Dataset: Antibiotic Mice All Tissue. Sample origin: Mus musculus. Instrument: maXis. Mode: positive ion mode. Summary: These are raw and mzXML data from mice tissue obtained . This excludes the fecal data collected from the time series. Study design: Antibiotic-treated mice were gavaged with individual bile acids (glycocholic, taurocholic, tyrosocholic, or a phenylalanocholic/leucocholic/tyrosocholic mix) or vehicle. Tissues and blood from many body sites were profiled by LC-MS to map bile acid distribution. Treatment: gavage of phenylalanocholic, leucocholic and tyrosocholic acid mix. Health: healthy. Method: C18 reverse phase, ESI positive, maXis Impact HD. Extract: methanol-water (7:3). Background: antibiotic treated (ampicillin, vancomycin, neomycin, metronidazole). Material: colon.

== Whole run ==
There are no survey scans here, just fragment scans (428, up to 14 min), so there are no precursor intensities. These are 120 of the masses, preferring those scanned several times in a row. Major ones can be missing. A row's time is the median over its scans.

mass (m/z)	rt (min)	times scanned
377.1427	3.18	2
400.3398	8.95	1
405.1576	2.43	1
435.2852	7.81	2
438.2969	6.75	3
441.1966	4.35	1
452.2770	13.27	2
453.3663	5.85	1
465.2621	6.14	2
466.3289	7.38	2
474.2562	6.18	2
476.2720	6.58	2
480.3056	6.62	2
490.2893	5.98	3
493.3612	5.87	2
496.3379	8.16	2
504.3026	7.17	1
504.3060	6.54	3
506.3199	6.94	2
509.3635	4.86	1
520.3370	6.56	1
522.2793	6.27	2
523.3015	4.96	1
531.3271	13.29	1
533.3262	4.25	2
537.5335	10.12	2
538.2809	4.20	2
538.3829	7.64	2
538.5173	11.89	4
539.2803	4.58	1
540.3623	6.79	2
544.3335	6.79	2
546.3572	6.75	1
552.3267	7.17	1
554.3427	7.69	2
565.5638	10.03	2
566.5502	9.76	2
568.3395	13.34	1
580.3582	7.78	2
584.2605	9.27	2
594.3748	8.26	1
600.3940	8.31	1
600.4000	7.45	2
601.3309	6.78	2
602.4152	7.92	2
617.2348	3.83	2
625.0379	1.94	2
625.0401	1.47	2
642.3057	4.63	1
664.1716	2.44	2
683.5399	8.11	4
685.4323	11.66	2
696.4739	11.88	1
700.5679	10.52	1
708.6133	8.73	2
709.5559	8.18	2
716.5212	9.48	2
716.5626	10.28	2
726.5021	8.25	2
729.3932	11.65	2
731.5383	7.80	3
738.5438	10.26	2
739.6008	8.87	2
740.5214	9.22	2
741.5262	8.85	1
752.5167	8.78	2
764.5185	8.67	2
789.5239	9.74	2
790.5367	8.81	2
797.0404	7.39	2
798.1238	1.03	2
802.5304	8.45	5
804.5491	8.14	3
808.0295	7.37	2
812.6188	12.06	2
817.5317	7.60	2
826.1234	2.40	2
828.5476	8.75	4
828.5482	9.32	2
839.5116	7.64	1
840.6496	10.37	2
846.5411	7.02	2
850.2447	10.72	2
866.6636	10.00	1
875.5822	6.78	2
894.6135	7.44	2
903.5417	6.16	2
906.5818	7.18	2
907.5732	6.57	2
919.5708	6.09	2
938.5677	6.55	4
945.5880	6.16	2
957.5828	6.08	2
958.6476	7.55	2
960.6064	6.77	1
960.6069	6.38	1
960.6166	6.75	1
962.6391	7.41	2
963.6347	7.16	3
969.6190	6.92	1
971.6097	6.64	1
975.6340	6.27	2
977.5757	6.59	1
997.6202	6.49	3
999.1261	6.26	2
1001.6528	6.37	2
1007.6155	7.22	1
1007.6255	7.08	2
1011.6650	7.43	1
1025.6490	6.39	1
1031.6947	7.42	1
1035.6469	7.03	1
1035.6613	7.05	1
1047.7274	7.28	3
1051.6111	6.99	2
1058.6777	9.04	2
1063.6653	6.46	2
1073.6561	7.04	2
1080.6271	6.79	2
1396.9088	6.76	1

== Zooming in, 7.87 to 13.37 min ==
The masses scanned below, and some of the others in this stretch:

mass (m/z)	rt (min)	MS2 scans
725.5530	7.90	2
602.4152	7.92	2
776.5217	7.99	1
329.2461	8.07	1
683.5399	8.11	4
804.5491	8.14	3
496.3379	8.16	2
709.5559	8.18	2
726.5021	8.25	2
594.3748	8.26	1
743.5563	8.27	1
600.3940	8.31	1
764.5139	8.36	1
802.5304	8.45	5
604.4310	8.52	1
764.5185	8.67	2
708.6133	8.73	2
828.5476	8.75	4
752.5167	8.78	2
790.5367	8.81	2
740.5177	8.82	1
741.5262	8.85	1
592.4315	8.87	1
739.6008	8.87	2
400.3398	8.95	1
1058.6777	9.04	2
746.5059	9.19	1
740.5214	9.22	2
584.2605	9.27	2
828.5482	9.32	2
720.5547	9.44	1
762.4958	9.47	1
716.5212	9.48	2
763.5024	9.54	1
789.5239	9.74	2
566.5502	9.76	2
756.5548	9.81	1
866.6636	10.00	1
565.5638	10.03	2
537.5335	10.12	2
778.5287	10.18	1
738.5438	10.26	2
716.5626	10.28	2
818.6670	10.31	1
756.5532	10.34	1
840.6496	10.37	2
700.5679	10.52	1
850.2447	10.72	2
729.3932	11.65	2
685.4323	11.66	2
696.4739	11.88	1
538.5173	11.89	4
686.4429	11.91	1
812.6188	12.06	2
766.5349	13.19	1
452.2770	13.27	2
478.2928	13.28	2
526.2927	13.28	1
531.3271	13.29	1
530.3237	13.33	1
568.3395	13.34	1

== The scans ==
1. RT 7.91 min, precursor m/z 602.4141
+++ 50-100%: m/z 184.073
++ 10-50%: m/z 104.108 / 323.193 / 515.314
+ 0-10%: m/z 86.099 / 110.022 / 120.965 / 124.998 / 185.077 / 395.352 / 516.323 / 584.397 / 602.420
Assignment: LPC 24:3, C32H60NO7P, [M+H]+; lysophosphatidylcholine by its class-specific fragments. Double-bond position and branching are not determined.
Peak formulas, by exact mass: 104.108 = C5H14NO+ | 395.352 = C25H47O3+ | 515.314 = C27H48O7P+ (loss of C5H13N) | 602.420 = C32H61NO7P+ precursor

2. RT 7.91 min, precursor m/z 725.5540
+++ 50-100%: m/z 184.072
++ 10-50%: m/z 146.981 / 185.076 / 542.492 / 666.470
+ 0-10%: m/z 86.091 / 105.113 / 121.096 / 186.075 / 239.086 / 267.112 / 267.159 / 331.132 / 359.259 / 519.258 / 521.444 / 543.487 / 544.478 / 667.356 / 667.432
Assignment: Likely formula C41H77N2O6P ([M+H]+, ion C41H78N2O6P+). Estimated probability 0.73.
Peak formulas, by exact mass: 121.096 = C4H13N2O2+ | 239.086 = C19H11+ | 542.492 = C36H64NO2+

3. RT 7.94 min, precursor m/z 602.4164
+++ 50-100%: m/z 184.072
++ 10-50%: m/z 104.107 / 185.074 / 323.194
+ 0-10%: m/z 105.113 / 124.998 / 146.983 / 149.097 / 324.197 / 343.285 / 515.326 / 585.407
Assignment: Ion formula probably C32H61NO7P+. Estimated probability 0.80. Class: Glycerophospholipids.
Peak formulas, by exact mass: 104.107 = C5H14NO+ | 146.983 = C4H4O4P+ | 343.285 = C20H39O4+

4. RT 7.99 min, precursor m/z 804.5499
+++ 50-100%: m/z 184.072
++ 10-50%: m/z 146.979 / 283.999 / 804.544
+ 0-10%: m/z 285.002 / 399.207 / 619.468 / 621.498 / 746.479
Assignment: Likely formula C46H78NO8P ([M+H]+, ion C46H79NO8P+). Estimated probability 0.76. Class: Glycerophospholipids.
Peak formulas, by exact mass: 746.479 = C42H69NO8P+ (loss of C4H10) | 804.544 = C46H79NO8P+ precursor

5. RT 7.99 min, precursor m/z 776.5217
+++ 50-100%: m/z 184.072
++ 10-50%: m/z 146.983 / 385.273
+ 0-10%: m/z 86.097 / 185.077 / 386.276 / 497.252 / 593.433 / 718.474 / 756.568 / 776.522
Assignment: Likely formula C44H74NO8P ([M+H]+, ion C44H75NO8P+). Estimated probability 0.93. Class: Glycerophospholipids.
Peak formulas, by exact mass: 86.097 = C5H12N+ | 146.983 = C4H4O4P+ | 718.474 = C41H69NO7P+ (loss of C3H6O) | 776.522 = C44H75NO8P+ precursor

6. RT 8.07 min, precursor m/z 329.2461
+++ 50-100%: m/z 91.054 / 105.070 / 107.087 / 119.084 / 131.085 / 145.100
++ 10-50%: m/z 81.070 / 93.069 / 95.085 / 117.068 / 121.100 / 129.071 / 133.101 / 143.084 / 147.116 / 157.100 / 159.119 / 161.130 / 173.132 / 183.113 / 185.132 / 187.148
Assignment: Ion formula C22H33O2+; adduct and structure open. Estimated probability 1.00.
Peak formulas, by exact mass: 81.070 = C6H9+ | 91.054 = C7H7+ | 93.069 = C7H9+ | 95.085 = C7H11+ | 105.070 = C8H9+ | 107.087 = C8H11+ | 121.100 = C9H13+ | 131.085 = C10H11+ | 133.101 = C10H13+ | 143.084 = C11H11+ | 145.100 = C11H13+ | 147.116 = C11H15+ | 157.100 = C12H13+ | 173.132 = C13H17+ | 185.132 = C14H17+ | 187.148 = C14H19+

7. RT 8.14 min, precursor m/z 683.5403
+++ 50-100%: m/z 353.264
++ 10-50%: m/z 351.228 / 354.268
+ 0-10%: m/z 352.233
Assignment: Ion formula probably C38H76NaO8+. A better scan would help confirm this. Estimated probability 0.87.
Peak formulas, by exact mass: 353.264 = C19H38NaO4+

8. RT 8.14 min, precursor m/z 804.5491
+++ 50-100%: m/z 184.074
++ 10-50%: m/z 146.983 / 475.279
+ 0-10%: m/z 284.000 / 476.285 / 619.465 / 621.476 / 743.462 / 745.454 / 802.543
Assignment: Likely formula C46H78NO8P ([M+H]+, ion C46H79NO8P+). Estimated probability 0.88. Class: Glycerophospholipids.
Peak formulas, by exact mass: 146.983 = C4H4O4P+ | 475.279 = C24H44O7P+ | 619.465 = C34H68O7P+

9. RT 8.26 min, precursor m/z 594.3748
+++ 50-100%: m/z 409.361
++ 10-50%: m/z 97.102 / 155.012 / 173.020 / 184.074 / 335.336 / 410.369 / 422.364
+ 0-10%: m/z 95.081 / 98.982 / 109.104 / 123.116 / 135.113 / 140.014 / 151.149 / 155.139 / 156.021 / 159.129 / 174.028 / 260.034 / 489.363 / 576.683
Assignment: Likely formula C29H56NO9P ([M+H]+, ion C29H57NO9P+). Estimated probability 0.93. Class: Glycerophospholipids.
Peak formulas, by exact mass: 97.102 = C7H13+ | 123.116 = C9H15+ | 151.149 = C11H19+ | 173.020 = C3H10O6P+ | 422.364 = C26H48NO3+

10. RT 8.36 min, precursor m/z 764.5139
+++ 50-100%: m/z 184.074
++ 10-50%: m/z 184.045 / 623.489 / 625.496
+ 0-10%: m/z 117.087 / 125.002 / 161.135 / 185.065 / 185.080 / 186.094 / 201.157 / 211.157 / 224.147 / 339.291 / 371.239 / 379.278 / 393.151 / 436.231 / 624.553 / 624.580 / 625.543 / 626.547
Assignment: Ion formula probably C41H76NNaO8P+. Another ion of the same compound would help confirm this. Estimated probability 0.66.
Peak formulas, by exact mass: 339.291 = C21H39O3+ | 379.278 = C21H40NaO4+ | 626.547 = C39H73NNaO3+

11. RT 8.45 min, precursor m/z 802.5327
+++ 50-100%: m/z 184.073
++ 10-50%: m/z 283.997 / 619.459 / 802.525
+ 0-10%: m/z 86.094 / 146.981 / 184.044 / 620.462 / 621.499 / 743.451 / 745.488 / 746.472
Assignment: Ion formula probably C46H77NO8P+. Estimated probability 0.78. Class: Glycerophospholipids.
Peak formulas, by exact mass: 283.997 = C10H7NO7P+ | 746.472 = C42H69NO8P+ (loss of C4H8)

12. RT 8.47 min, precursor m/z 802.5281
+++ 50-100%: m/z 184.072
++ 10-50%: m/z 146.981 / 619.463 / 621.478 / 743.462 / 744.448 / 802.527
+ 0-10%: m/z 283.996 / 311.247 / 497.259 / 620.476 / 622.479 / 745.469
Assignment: Ion formula probably C44H78NNaO8P+. Estimated probability 0.85. Class: Glycerophospholipids. A better scan would help confirm this.
Peak formulas, by exact mass: 146.981 = C2H5NaO4P+ | 743.462 = C41H69NaO8P+ (loss of C3H9N) | 802.527 = C44H78NNaO8P+ precursor

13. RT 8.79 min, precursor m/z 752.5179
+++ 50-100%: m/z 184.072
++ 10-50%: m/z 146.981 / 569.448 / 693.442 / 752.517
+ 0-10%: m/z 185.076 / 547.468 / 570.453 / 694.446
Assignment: Tentatively the lipid PC 34:5 (C42H74NO8P, [M+H]+). Estimated probability 0.50.
Peak formulas, by exact mass: 547.468 = C35H63O4+ | 752.517 = C42H75NO8P+ precursor

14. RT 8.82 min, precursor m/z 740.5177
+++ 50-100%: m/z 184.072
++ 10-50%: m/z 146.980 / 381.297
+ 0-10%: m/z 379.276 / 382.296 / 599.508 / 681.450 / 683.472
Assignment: Likely formula C41H74NO8P ([M+H]+, ion C41H75NO8P+). Estimated probability 0.80. Class: Glycerophospholipids.
Peak formulas, by exact mass: 381.297 = C23H41O4+ | 382.296 = C22H40NO4+ | 681.450 = C38H66O8P+ (loss of C3H9N)

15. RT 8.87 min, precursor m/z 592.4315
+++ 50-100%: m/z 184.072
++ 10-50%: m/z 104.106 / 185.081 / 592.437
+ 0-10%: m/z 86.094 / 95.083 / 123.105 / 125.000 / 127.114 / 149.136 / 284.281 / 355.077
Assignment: [M+H]+ of LPC 23:1, C31H62NO7P (rule-based lipid annotation). Double-bond position and branching are not determined.
Peak formulas, by exact mass: 104.106 = C5H14NO+ | 125.000 = C2H6O4P+ | 185.081 = C9H13O4+ | 592.437 = C31H63NO7P+ precursor

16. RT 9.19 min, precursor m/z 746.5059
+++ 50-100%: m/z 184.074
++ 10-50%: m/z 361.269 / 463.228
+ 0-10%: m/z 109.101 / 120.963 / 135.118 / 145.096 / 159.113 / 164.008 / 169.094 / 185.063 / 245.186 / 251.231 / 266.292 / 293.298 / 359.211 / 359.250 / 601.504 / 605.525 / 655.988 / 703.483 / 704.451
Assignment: Ion formula probably C41H74NNaO7P+. Another ion of the same compound would help confirm this. Estimated probability 0.73.
Peak formulas, by exact mass: 109.101 = C8H13+ | 164.008 = C2H8NNaO4P+ | 245.186 = C15H26NaO+ | 361.269 = C21H38NaO3+

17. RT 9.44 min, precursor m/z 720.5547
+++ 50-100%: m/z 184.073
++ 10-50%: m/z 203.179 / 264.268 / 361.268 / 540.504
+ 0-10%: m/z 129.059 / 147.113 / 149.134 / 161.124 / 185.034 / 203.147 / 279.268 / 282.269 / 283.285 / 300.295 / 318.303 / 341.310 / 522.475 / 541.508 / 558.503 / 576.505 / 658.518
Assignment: PC 31:0, C39H78NO8P, [M+H]+; phosphatidylcholine by its class-specific fragments.
Peak formulas, by exact mass: 185.034 = C8H10O3P+ | 203.179 = C15H23+ | 264.268 = C18H34N+ | 279.268 = C19H35O+ | 558.503 = C33H69NO3P+ | 658.518 = C37H73NO6P+ (loss of C2H6O2)

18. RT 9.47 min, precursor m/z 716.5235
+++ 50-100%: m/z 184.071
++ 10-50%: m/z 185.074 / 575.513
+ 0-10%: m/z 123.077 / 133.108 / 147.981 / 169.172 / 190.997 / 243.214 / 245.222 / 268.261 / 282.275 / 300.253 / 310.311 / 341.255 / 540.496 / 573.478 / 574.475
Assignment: Ion formula probably C39H75NO8P+. Estimated probability 0.80. Class: Glycerophospholipids.
Peak formulas, by exact mass: 268.261 = C17H34NO+ | 300.253 = C17H34NO3+ | 310.311 = C20H40NO+ | 540.496 = C33H66NO4+ | 575.513 = C34H72O4P+

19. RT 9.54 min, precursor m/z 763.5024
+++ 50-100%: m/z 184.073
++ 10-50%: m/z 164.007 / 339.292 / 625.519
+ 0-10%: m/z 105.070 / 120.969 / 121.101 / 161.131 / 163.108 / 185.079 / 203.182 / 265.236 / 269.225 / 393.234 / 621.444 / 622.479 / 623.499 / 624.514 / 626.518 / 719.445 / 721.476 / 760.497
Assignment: Fragments with one fitting formula: 121.101 C9H13+, 105.070 C8H9+.

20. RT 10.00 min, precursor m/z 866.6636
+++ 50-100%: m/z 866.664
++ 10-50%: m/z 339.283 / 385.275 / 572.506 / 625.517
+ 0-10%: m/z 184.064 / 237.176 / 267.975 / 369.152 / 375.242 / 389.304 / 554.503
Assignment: Ion formula probably C48H93NNaO10+. Another ion of the same compound would help confirm this.

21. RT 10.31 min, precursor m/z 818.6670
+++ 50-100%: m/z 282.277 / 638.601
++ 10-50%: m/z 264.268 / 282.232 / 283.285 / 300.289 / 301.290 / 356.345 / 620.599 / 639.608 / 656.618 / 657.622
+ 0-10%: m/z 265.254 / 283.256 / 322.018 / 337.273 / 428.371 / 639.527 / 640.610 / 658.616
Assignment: Likely formula C46H91NO10 ([M+H]+, ion C46H92NO10+). Estimated probability 0.98. Class: Sphingolipids.
Peak formulas, by exact mass: 264.268 = C18H34N+ | 282.232 = C21H30+• | 282.277 = C18H36NO+ | 300.289 = C18H38NO2+ | 337.273 = C21H37O3+ | 356.345 = C26H44+• | 428.371 = C25H50NO4+ | 620.599 = C40H78NO3+ | 638.601 = C44H78O2+• | 639.608 = C44H79O2+ | 656.618 = C40H82NO5+ | 658.616 = C43H80NO3+

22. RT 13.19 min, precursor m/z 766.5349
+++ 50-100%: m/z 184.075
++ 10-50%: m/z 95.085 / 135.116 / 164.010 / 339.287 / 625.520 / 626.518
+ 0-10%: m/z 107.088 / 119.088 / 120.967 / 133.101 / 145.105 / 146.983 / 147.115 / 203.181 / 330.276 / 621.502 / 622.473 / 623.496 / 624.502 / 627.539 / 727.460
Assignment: Ion formula C43H77NO8P+; adduct and structure open. Estimated probability 0.95. Class: Glycerophospholipids.
Peak formulas, by exact mass: 95.085 = C7H11+ | 133.101 = C10H13+ | 135.116 = C10H15+ | 146.983 = C4H4O4P+ | 147.115 = C11H15+ | 164.010 = C4H7NO4P+ | 339.287 = C21H39O3+ | 625.520 = C41H69O4+

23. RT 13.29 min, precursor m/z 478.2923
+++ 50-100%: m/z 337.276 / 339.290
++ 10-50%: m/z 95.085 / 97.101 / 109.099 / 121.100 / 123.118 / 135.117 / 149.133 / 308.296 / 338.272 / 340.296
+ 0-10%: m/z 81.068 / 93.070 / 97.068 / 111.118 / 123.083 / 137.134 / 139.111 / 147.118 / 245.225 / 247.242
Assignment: Lipid: LPE 18:2 (C23H44NO7P, [M+H]+).
Peak formulas, by exact mass: 93.070 = C7H9+ | 95.085 = C7H11+ | 97.101 = C7H13+ | 111.118 = C8H15+ | 135.117 = C10H15+ | 139.111 = C9H15O+ | 149.133 = C11H17+ | 245.225 = C18H29+ | 247.242 = C18H31+ | 308.296 = C20H38NO+ | 339.290 = C21H39O3+

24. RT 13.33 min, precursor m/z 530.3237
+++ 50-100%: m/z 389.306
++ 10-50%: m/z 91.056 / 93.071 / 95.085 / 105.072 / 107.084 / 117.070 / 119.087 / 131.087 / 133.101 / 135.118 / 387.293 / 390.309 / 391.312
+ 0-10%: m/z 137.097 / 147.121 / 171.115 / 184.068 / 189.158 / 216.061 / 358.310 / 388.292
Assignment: Ion formula C27H49NO7P+; adduct and structure open. Estimated probability 0.99. Class: Glycerophospholipids.
Peak formulas, by exact mass: 93.071 = C7H9+ | 95.085 = C7H11+ | 117.070 = C9H9+ | 133.101 = C10H13+ | 137.097 = C9H13O+ | 171.115 = C13H15+ | 358.310 = C24H40NO+ | 389.306 = C25H41O3+

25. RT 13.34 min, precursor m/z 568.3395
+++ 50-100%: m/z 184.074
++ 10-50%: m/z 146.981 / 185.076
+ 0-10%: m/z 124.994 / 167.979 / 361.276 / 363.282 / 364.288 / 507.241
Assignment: Ion formula C30H51NO7P+; adduct and structure open. Estimated probability 0.99. Class: Glycerophospholipids.
Peak formulas, by exact mass: 361.276 = C23H37O3+

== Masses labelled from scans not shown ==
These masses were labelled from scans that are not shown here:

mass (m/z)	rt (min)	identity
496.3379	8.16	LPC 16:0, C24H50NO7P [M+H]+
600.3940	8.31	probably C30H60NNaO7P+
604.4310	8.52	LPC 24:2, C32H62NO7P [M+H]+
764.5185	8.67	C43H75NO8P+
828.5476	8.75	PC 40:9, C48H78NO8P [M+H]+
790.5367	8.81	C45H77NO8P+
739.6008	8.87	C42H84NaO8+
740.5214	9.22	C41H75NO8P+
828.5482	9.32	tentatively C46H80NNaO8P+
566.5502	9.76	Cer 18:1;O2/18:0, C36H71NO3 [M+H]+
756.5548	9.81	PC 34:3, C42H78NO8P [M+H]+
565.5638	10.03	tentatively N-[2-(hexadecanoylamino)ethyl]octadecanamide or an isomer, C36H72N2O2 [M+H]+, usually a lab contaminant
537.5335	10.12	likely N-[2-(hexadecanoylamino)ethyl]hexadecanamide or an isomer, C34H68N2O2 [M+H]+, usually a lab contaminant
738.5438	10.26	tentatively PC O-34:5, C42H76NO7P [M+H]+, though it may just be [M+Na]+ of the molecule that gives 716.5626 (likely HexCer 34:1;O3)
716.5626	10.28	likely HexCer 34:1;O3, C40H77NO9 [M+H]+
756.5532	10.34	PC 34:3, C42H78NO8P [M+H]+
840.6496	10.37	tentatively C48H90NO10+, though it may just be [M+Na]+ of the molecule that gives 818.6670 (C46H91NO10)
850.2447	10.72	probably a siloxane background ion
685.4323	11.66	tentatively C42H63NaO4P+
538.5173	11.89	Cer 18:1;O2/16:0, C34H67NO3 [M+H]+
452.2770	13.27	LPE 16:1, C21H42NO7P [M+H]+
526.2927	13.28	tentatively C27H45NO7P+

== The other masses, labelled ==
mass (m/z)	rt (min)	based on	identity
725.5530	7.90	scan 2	probably C41H77N2O6P [M+H]+
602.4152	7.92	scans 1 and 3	LPC 24:3, C32H60NO7P [M+H]+
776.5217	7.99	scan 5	probably C44H74NO8P [M+H]+
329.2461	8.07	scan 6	C22H33O2+
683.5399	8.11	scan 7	tentatively C38H76NaO8+
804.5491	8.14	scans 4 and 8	probably C46H78NO8P [M+H]+
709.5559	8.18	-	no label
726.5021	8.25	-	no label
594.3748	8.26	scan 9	probably C29H56NO9P [M+H]+
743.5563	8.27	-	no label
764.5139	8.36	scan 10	tentatively C41H76NNaO8P+
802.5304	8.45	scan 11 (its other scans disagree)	tentatively C46H77NO8P+
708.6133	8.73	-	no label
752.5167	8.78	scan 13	tentatively PC 34:5, C42H74NO8P [M+H]+
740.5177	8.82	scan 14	probably C41H74NO8P [M+H]+
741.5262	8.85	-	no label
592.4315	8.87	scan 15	LPC 23:1, C31H62NO7P [M+H]+
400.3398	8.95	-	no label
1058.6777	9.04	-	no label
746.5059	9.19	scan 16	tentatively C41H74NNaO7P+
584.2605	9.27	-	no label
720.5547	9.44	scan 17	PC 31:0, C39H78NO8P [M+H]+
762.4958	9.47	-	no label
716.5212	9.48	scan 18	tentatively C39H75NO8P+
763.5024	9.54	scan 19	no label
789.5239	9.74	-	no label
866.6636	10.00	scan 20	tentatively C48H93NNaO10+
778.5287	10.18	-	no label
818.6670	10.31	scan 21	probably C46H91NO10 [M+H]+
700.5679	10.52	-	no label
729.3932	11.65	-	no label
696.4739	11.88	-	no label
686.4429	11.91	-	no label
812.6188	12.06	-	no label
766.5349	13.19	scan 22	C43H77NO8P+
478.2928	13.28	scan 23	LPE 18:2, C23H44NO7P [M+H]+
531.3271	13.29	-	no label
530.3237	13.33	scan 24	C27H49NO7P+
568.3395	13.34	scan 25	C30H51NO7P+